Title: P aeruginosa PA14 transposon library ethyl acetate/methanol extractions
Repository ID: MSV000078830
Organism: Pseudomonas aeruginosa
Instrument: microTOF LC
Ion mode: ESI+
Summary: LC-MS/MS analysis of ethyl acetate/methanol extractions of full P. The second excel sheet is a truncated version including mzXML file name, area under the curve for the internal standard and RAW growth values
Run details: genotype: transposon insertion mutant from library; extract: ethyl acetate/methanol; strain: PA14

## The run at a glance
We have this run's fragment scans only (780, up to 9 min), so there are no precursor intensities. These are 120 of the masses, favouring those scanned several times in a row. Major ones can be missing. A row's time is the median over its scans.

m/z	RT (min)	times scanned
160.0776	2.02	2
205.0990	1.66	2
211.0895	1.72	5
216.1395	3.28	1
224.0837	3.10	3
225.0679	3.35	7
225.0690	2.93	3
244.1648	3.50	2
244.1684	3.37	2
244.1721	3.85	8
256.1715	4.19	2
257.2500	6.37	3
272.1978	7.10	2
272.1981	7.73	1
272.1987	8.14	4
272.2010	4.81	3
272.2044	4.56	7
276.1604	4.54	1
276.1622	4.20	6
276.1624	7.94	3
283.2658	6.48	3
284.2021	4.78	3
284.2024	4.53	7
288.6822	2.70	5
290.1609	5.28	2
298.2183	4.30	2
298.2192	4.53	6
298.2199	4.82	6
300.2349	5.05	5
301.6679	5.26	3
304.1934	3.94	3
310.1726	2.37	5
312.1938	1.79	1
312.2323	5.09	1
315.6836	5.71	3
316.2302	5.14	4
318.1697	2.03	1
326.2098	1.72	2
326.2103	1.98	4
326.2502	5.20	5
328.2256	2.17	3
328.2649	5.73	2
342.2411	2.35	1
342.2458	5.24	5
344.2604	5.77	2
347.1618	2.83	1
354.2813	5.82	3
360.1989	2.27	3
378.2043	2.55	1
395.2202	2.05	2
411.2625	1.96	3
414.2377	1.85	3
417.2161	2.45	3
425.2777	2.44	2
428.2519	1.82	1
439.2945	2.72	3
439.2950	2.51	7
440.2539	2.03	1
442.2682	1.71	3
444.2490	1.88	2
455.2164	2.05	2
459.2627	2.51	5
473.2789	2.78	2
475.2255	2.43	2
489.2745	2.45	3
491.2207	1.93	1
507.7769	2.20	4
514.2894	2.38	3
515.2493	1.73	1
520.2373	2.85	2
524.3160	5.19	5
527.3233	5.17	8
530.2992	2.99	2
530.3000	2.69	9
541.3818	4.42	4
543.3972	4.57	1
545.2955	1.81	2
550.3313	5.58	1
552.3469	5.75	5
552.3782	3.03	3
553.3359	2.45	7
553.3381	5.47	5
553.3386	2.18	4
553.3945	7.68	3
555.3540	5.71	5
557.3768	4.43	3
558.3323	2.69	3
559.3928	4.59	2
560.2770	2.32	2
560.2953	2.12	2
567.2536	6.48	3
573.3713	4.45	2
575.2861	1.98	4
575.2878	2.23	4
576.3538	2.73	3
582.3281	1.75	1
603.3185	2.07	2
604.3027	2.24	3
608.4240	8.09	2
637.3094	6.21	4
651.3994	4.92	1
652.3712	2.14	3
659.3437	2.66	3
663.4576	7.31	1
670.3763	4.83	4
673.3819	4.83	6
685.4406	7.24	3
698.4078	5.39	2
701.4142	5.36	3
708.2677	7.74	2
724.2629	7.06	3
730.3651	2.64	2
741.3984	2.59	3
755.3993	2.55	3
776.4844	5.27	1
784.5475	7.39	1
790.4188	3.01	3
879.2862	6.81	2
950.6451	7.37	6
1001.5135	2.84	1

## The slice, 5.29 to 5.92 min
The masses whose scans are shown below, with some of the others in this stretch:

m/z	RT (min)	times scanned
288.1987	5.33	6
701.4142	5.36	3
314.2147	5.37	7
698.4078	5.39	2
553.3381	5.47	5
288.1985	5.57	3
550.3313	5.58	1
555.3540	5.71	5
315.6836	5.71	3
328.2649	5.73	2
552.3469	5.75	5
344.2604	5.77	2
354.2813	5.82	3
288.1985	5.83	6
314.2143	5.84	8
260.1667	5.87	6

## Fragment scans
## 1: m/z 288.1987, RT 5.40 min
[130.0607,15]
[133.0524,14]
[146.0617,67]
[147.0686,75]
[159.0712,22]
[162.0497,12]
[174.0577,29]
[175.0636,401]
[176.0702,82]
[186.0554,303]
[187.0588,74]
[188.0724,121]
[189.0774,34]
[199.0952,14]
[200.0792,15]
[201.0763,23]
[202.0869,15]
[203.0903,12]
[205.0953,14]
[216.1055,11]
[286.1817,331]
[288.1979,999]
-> Likely calcium adduct ion: CaC17H30N+. Estimated probability 0.56.

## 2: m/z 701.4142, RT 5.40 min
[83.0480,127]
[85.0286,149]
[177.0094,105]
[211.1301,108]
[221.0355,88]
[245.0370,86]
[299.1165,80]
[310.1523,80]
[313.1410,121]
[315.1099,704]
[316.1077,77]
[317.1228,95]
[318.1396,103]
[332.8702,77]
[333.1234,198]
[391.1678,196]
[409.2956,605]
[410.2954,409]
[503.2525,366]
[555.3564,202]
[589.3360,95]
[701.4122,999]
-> Tentative composition C34H62NaO13+. A better scan would help confirm this. Estimated probability 0.77.
Candidates for C34H62O13 [M+Na]+, with the chance of each: CCCCCCCCCC(CC(=O)O)OC(=O)CC(CCCCCCC)OC1OC(C)C(O)C(O)C1OC1OC(C)C(O)C(O)C1O (0.07) | CCCCCCCCC(CC(=O)O)OC(=O)CC(CCCCCCCC)OC1OC(C)C(O)C(O)C1OC1OC(C)C(O)C(O)C1O (0.04) | CCCCCCCCCC(CC(=O)O)OC(=O)CC(CCCCCCC)OC1OC(C)C(O)C(OC2OC(C)C(O)C(O)C2O)C1O (0.03) | something else (0.86)
Peak formulas, by exact mass: 85.0286 C4H5O2+ | 211.1301 C10H20NaO3+ | 315.1099 C14H19O8+ | 503.2525 C24H39O11+ | 701.4122 precursor

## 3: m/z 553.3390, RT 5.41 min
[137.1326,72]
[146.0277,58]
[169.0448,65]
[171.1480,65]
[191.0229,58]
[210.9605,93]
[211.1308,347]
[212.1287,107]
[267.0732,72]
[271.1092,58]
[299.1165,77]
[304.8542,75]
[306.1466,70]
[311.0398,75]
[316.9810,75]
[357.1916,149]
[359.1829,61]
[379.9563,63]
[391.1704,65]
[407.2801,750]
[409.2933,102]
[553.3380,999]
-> Ion C28H50NaO9+, likely [M+Na]+ of C28H50O9; structure open. A better scan would help confirm this. Estimated probability 0.92.
Candidates for C28H50O9 [M+Na]+, with the chance of each: CCCCCCC=CCC(CC(=O)OC(CCCCCCC)CC(=O)O)OC1OC(C)C(O)C(O)C1O (0.18) | CCCCCCCC=CC(CC(=O)O)OC(=O)CC(CCCCCCC)OC1OC(C)C(O)C(O)C1O (in silico) (0.06) | something else (0.76)
Peak formulas, by exact mass: 137.1326 C10H17+ | 267.0732 C9H15O9+ | 553.3380 precursor

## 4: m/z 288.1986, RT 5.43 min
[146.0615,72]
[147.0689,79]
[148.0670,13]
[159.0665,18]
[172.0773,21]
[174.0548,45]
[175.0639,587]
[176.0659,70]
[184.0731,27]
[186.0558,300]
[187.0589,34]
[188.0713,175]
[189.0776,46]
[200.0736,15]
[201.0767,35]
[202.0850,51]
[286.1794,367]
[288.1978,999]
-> Likely calcium adduct ion: CaC17H30N+. Estimated probability 0.56.

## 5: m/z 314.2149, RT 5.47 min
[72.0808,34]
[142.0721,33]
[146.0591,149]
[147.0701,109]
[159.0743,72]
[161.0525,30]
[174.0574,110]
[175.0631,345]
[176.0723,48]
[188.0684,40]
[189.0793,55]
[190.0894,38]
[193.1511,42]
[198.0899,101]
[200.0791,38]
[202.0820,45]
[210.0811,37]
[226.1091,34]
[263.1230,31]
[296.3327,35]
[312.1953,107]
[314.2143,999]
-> Ion C20H28NO2+, likely [M+H]+ of C20H27NO2; structure open. A better scan would help confirm this. Estimated probability 0.86.
Candidates for C20H27NO2 [M+H]+, with the chance of each: 1-hydroxy-2-[(Z)-undec-4-enyl]quinolin-4-one, CCCCCCC=CCCCc1cc(=O)c2ccccc2n1O (0.29) | something else (0.71)
Peak formulas, by exact mass: 72.0808 C4H10N+ | 146.0591 C9H8NO+ | 176.0723 C10H10NO2+ | 188.0684 C11H10NO2+ | 198.0899 C13H12NO+ | 314.2143 precursor

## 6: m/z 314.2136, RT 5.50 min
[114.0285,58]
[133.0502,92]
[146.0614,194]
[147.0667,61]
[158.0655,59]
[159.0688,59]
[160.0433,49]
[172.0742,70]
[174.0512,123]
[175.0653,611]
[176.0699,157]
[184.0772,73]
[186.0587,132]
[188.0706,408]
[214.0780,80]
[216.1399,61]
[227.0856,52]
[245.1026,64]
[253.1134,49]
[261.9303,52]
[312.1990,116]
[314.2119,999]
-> Likely metal adduct ion. Estimated probability 0.77.

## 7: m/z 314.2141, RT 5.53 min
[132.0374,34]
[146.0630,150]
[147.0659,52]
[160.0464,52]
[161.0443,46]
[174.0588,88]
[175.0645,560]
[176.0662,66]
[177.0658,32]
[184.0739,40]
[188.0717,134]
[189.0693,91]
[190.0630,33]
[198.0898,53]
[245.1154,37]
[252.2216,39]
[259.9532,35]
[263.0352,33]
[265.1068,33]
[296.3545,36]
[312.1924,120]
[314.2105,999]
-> Tentative composition C20H28NO2+. Estimated probability 0.61.
Candidates for C20H27NO2 [M+H]+, with the chance of each: 1-hydroxy-2-[(Z)-undec-4-enyl]quinolin-4-one, CCCCCCC=CCCCc1cc(=O)c2ccccc2n1O (0.15) | 1-methoxy-3-methyl-2-[(E)-non-2-enyl]quinolin-4-one, CCCCCCC=CCc1c(C)c(=O)c2ccccc2n1OC (0.14) | something else (0.71)
Peak formulas, by exact mass: 188.0717 C11H10NO2+ | 198.0898 C13H12NO+ | 314.2105 precursor

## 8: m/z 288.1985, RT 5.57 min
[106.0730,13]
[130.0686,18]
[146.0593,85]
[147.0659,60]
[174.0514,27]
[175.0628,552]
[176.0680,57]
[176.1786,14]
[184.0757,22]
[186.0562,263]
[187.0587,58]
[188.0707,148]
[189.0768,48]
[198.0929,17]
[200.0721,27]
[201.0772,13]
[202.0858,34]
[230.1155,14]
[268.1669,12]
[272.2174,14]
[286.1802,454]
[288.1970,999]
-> Likely calcium adduct ion: CaC17H30N+. Estimated probability 0.56.

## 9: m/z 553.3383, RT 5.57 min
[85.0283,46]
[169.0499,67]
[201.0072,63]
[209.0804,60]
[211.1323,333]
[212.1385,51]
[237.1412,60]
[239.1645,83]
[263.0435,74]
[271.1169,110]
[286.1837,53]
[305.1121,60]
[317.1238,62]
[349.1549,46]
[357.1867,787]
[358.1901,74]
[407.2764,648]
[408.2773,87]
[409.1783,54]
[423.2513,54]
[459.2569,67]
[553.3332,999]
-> Ion C28H50NaO9+, likely [M+Na]+ of C28H50O9; structure open. Estimated probability 0.91. Class: Fatty Acyls. A better scan would help confirm this.
Candidates for C28H50O9 [M+Na]+, with the chance of each: CCCCCCC=CCC(CC(=O)OC(CCCCCCC)CC(=O)O)OC1OC(C)C(O)C(O)C1O (0.18) | CCCCCCCC=CC(CC(=O)O)OC(=O)CC(CCCCCCC)OC1OC(C)C(O)C(O)C1O (in silico) (0.06) | something else (0.76)
Peak formulas, by exact mass: 85.0283 C4H5O2+ | 169.0499 C8H9O4+ | 407.2764 C22H40NaO5+ | 409.1783 C19H30NaO8+ | 553.3332 precursor

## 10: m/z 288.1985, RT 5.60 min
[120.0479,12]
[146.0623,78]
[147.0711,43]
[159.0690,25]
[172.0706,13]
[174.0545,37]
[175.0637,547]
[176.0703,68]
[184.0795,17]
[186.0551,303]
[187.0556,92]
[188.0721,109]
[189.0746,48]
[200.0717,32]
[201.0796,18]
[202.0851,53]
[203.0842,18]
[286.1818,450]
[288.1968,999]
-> Likely calcium adduct ion: CaC17H30N+. Estimated probability 0.56.

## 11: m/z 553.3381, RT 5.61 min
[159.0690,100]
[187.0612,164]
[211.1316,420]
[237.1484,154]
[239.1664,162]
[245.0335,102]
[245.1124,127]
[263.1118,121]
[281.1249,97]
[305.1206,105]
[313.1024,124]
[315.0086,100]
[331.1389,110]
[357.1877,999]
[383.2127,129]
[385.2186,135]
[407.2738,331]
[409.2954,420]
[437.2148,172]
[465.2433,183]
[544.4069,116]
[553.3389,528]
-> Ion C28H50NaO9+, likely [M+Na]+ of C28H50O9; structure open. A better scan would help confirm this. Estimated probability 0.92.
Candidates for C28H50O9 [M+Na]+, with the chance of each: CCCCCCC=CCC(CC(=O)OC(CCCCCCC)CC(=O)O)OC1OC(C)C(O)C(O)C1O (0.18) | CCCCCCCC=CC(CC(=O)O)OC(=O)CC(CCCCCCC)OC1OC(C)C(O)C(O)C1O (in silico) (0.06) | something else (0.76)
Peak formulas, by exact mass: 187.0612 C8H11O5+ | 239.1664 C14H23O3+ | 245.1124 C13H18NaO3+ | 281.1249 C11H21O8+ | 407.2738 C22H40NaO5+ | 437.2148 C21H34NaO8+ | 465.2433 C23H38NaO8+ (loss of C5H12O) | 553.3389 precursor

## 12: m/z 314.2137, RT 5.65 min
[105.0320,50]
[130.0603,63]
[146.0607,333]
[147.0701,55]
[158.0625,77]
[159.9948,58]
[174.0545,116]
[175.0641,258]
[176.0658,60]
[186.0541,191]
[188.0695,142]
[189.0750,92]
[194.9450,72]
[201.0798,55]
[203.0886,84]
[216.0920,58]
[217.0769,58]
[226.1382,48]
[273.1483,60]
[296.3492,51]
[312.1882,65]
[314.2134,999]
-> Ion C20H28NO2+, likely [M+H]+ of C20H27NO2; structure open.

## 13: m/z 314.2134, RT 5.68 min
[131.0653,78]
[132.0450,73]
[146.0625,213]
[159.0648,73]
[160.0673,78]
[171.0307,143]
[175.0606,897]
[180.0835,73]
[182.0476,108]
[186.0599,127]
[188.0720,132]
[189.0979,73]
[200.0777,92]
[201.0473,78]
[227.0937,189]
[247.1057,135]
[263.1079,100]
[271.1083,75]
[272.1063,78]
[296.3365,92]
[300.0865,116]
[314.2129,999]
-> Tentative composition C20H28NO2+. Much of the strong signal is not assigned to this ion.

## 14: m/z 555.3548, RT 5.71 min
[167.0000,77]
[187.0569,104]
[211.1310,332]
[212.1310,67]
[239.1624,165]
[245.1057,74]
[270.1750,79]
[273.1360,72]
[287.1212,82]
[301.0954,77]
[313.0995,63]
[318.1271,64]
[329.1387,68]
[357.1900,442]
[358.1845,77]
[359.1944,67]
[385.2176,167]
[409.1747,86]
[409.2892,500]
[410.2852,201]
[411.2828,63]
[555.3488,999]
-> Ion C28H52NaO9+, likely [M+Na]+ of C28H52O9; structure open. A better scan would help confirm this. Estimated probability 0.77.
Candidates for C28H52O9 [M+Na]+, with the chance of each: CCCCCCCCCC(CC(=O)O)OC(=O)CC(CCCCCCC)OC1OC(C)C(O)C(O)C1O (0.30) | CCCCCCCCCC(CC(=O)OC(CCCCCCC)CC(=O)O)OC1OC(C)C(O)C(O)C1O (0.10) | something else (0.60)
Peak formulas, by exact mass: 187.0569 C6H12NaO5+ | 273.1360 C13H21O6+ | 409.2892 C22H42NaO5+ | 555.3488 precursor

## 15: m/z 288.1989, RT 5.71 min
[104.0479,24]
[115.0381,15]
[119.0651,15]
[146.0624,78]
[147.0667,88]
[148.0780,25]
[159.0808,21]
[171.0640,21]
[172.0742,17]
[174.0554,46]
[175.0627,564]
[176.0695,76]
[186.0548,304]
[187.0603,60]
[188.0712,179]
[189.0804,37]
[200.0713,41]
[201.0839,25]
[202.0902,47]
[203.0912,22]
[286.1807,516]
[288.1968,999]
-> Likely calcium adduct ion: CaC17H30N+. Estimated probability 0.56.

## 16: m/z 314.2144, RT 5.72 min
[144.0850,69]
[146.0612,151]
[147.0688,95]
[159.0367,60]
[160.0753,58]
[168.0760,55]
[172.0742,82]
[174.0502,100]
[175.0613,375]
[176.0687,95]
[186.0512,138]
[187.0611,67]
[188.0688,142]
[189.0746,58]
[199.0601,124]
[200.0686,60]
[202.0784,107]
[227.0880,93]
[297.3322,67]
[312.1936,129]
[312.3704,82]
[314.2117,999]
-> Tentative composition C20H28NO2+.

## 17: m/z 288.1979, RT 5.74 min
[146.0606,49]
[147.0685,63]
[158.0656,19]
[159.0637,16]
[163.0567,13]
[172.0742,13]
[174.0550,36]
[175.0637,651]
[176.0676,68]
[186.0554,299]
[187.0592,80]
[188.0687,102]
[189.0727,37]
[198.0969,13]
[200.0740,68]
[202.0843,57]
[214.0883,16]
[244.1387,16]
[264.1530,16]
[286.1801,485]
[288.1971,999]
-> Likely calcium adduct ion: CaC17H30N+. Estimated probability 0.56.

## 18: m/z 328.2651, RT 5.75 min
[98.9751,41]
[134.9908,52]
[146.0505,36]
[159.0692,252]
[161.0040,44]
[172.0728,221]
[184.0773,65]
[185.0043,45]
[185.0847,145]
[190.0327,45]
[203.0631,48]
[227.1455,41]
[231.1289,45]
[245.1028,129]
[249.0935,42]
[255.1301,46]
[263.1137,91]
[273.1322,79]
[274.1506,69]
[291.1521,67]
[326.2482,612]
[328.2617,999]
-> Tentative composition C22H34NO+. A better scan would help confirm this.

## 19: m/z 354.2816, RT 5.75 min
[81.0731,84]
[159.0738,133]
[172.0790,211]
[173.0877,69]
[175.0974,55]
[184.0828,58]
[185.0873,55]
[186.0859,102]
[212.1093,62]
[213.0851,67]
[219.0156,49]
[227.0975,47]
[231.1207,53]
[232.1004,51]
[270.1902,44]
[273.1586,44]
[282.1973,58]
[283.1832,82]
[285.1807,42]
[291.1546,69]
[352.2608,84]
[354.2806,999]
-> Tentative composition C24H36NO+. A better scan would help confirm this.

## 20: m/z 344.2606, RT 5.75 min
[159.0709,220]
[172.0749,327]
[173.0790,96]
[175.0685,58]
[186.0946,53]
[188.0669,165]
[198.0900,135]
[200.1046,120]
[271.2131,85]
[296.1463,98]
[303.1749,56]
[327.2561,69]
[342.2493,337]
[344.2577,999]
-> Tentative composition C22H34NO2+. A better scan would help confirm this.

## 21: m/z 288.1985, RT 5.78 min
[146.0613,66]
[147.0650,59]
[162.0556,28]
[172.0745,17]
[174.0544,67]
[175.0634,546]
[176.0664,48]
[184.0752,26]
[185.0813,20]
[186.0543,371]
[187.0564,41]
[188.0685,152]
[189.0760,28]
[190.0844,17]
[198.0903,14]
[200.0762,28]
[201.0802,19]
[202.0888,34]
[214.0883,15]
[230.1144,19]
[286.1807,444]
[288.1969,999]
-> Likely calcium adduct ion: CaC17H30N+. Estimated probability 0.56.

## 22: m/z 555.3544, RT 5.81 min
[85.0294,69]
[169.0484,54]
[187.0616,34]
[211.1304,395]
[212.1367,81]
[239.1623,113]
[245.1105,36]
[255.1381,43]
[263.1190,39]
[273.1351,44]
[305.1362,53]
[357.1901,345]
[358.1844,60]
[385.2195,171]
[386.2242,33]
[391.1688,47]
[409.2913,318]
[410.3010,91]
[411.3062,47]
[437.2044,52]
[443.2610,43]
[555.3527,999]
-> Tentatively CCCCCCCCCC(CC(=O)O)OC(=O)CC(CCCCCCC)OC1OC(C)C(O)C(O)C1O or a related isomer (C28H52O9, [M+Na]+). Estimated probability 0.51. Class: Fatty Acyls.
Candidates for C28H52O9 [M+Na]+, with the chance of each: CCCCCCCCCC(CC(=O)O)OC(=O)CC(CCCCCCC)OC1OC(C)C(O)C(O)C1O (0.41) | CCCCCCCCCC(CC(=O)OC(CCCCCCC)CC(=O)O)OC1OC(C)C(O)C(O)C1O (0.14) | something else (0.45)
Peak formulas, by exact mass: 85.0294 C4H5O2+ | 187.0616 C8H11O5+ | 273.1351 C13H21O6+ | 409.2913 C22H42NaO5+

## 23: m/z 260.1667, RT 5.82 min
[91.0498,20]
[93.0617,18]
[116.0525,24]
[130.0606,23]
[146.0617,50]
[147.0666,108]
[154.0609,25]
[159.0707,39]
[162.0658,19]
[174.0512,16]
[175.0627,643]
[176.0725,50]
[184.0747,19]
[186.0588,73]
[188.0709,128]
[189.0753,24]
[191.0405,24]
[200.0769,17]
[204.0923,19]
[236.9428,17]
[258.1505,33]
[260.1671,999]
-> Ion C16H22NO2+, likely [M+H]+ of C16H21NO2; structure open. Estimated probability 0.77.
Candidates for C16H21NO2 [M+H]+, with the chance of each: 2-heptyl-3-hydroxy-4(1H)-Quinolone, CCCCCCCc1nc2ccccc2c(O)c1O (0.38) | something else (0.62)
Peak formulas, by exact mass: 146.0617 C9H8NO+ | 176.0725 C10H10NO2+ (loss of C6H12) | 188.0709 C11H10NO2+ (loss of C5H12) | 260.1671 precursor

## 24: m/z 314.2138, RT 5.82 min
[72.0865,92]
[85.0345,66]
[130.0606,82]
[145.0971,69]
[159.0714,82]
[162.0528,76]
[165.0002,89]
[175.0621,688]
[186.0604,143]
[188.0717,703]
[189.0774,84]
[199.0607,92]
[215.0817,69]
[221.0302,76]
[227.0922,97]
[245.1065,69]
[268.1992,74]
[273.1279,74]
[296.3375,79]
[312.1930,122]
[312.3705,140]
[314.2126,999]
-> Tentative composition C20H28NO2+. A better scan would help confirm this.

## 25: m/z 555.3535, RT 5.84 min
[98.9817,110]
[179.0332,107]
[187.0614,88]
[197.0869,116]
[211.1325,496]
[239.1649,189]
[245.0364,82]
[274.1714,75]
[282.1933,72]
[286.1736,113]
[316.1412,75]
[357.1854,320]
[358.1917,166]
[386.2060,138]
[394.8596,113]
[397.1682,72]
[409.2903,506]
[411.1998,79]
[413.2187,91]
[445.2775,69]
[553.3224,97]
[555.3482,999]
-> Tentatively CCCCCCCCCC(CC(=O)O)OC(=O)CC(CCCCCCC)OC1OC(C)C(O)C(O)C1O or a related isomer (C28H52O9, [M+Na]+). Estimated probability 0.51. Class: Fatty Acyls. A better scan would help confirm this.
Candidates for C28H52O9 [M+Na]+, with the chance of each: CCCCCCCCCC(CC(=O)O)OC(=O)CC(CCCCCCC)OC1OC(C)C(O)C(O)C1O (0.36) | CCCCCCCCCC(CC(=O)OC(CCCCCCC)CC(=O)O)OC1OC(C)C(O)C(O)C1O (0.09) | something else (0.55)
Peak formulas, by exact mass: 187.0614 C8H11O5+ | 239.1649 C14H23O3+ | 357.1854 C16H30NaO7+ | 409.2903 C22H42NaO5+ | 411.1998 C19H32NaO8+ | 413.2187 C19H34NaO8+ | 555.3482 precursor

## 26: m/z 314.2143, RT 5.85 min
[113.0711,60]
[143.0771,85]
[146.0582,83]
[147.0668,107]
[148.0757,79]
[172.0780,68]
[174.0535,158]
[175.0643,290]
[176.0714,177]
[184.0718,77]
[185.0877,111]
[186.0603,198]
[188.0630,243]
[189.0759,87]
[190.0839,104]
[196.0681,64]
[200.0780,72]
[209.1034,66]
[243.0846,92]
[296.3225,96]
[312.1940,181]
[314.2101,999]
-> Tentative composition C20H28NO2+. A better scan would help confirm this.

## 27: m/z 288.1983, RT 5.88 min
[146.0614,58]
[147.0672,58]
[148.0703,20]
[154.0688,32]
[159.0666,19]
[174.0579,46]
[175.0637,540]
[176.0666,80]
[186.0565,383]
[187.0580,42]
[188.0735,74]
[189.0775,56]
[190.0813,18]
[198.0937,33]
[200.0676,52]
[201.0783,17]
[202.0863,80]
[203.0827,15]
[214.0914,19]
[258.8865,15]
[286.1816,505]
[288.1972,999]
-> Likely calcium adduct ion: CaC17H30N+. Estimated probability 0.56.

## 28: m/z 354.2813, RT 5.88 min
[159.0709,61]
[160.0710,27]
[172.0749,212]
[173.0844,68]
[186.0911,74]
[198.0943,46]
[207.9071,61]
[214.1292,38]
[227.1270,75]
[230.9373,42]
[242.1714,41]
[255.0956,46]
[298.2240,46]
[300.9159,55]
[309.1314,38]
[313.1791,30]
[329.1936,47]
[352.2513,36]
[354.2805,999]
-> Composition C24H36NO+; not identified further. A better scan would help confirm this.

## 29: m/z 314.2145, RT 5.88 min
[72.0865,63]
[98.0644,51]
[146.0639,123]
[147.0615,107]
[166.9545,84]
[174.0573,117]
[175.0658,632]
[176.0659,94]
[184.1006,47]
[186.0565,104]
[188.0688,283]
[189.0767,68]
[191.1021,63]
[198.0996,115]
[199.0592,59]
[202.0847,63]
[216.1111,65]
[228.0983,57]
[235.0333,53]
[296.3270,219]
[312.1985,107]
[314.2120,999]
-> Tentative composition C20H28NO2+.

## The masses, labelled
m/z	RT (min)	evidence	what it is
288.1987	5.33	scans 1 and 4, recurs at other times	probably a calcium adduct ion (perhaps background, or a peak's tail)
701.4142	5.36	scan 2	tentatively C34H62NaO13+
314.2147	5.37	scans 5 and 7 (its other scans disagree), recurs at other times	probably C20H27NO2 [M+H]+ (perhaps background, or a peak's tail)
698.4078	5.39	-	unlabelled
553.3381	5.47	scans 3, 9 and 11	probably C28H50O9 [M+Na]+
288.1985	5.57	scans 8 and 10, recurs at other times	probably a calcium adduct ion (perhaps background, or a peak's tail)
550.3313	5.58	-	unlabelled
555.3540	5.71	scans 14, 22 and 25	tentatively CCCCCCCCCC(CC(=O)O)OC(=O)CC(CCCCCCC)OC1OC(C)C(O)C(O)C1O or an isomer, C28H52O9 [M+Na]+
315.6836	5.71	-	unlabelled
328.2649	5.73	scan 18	tentatively C22H34NO+
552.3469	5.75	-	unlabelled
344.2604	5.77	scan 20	tentatively C22H34NO2+
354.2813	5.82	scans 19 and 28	tentatively C24H36NO+
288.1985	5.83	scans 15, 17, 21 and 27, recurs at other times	probably a calcium adduct ion (perhaps background, or a peak's tail)
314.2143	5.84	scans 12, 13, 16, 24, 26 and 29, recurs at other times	probably C20H27NO2 [M+H]+ (perhaps background, or a peak's tail)
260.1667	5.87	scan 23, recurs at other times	probably C16H21NO2 [M+H]+ (perhaps background, or a peak's tail)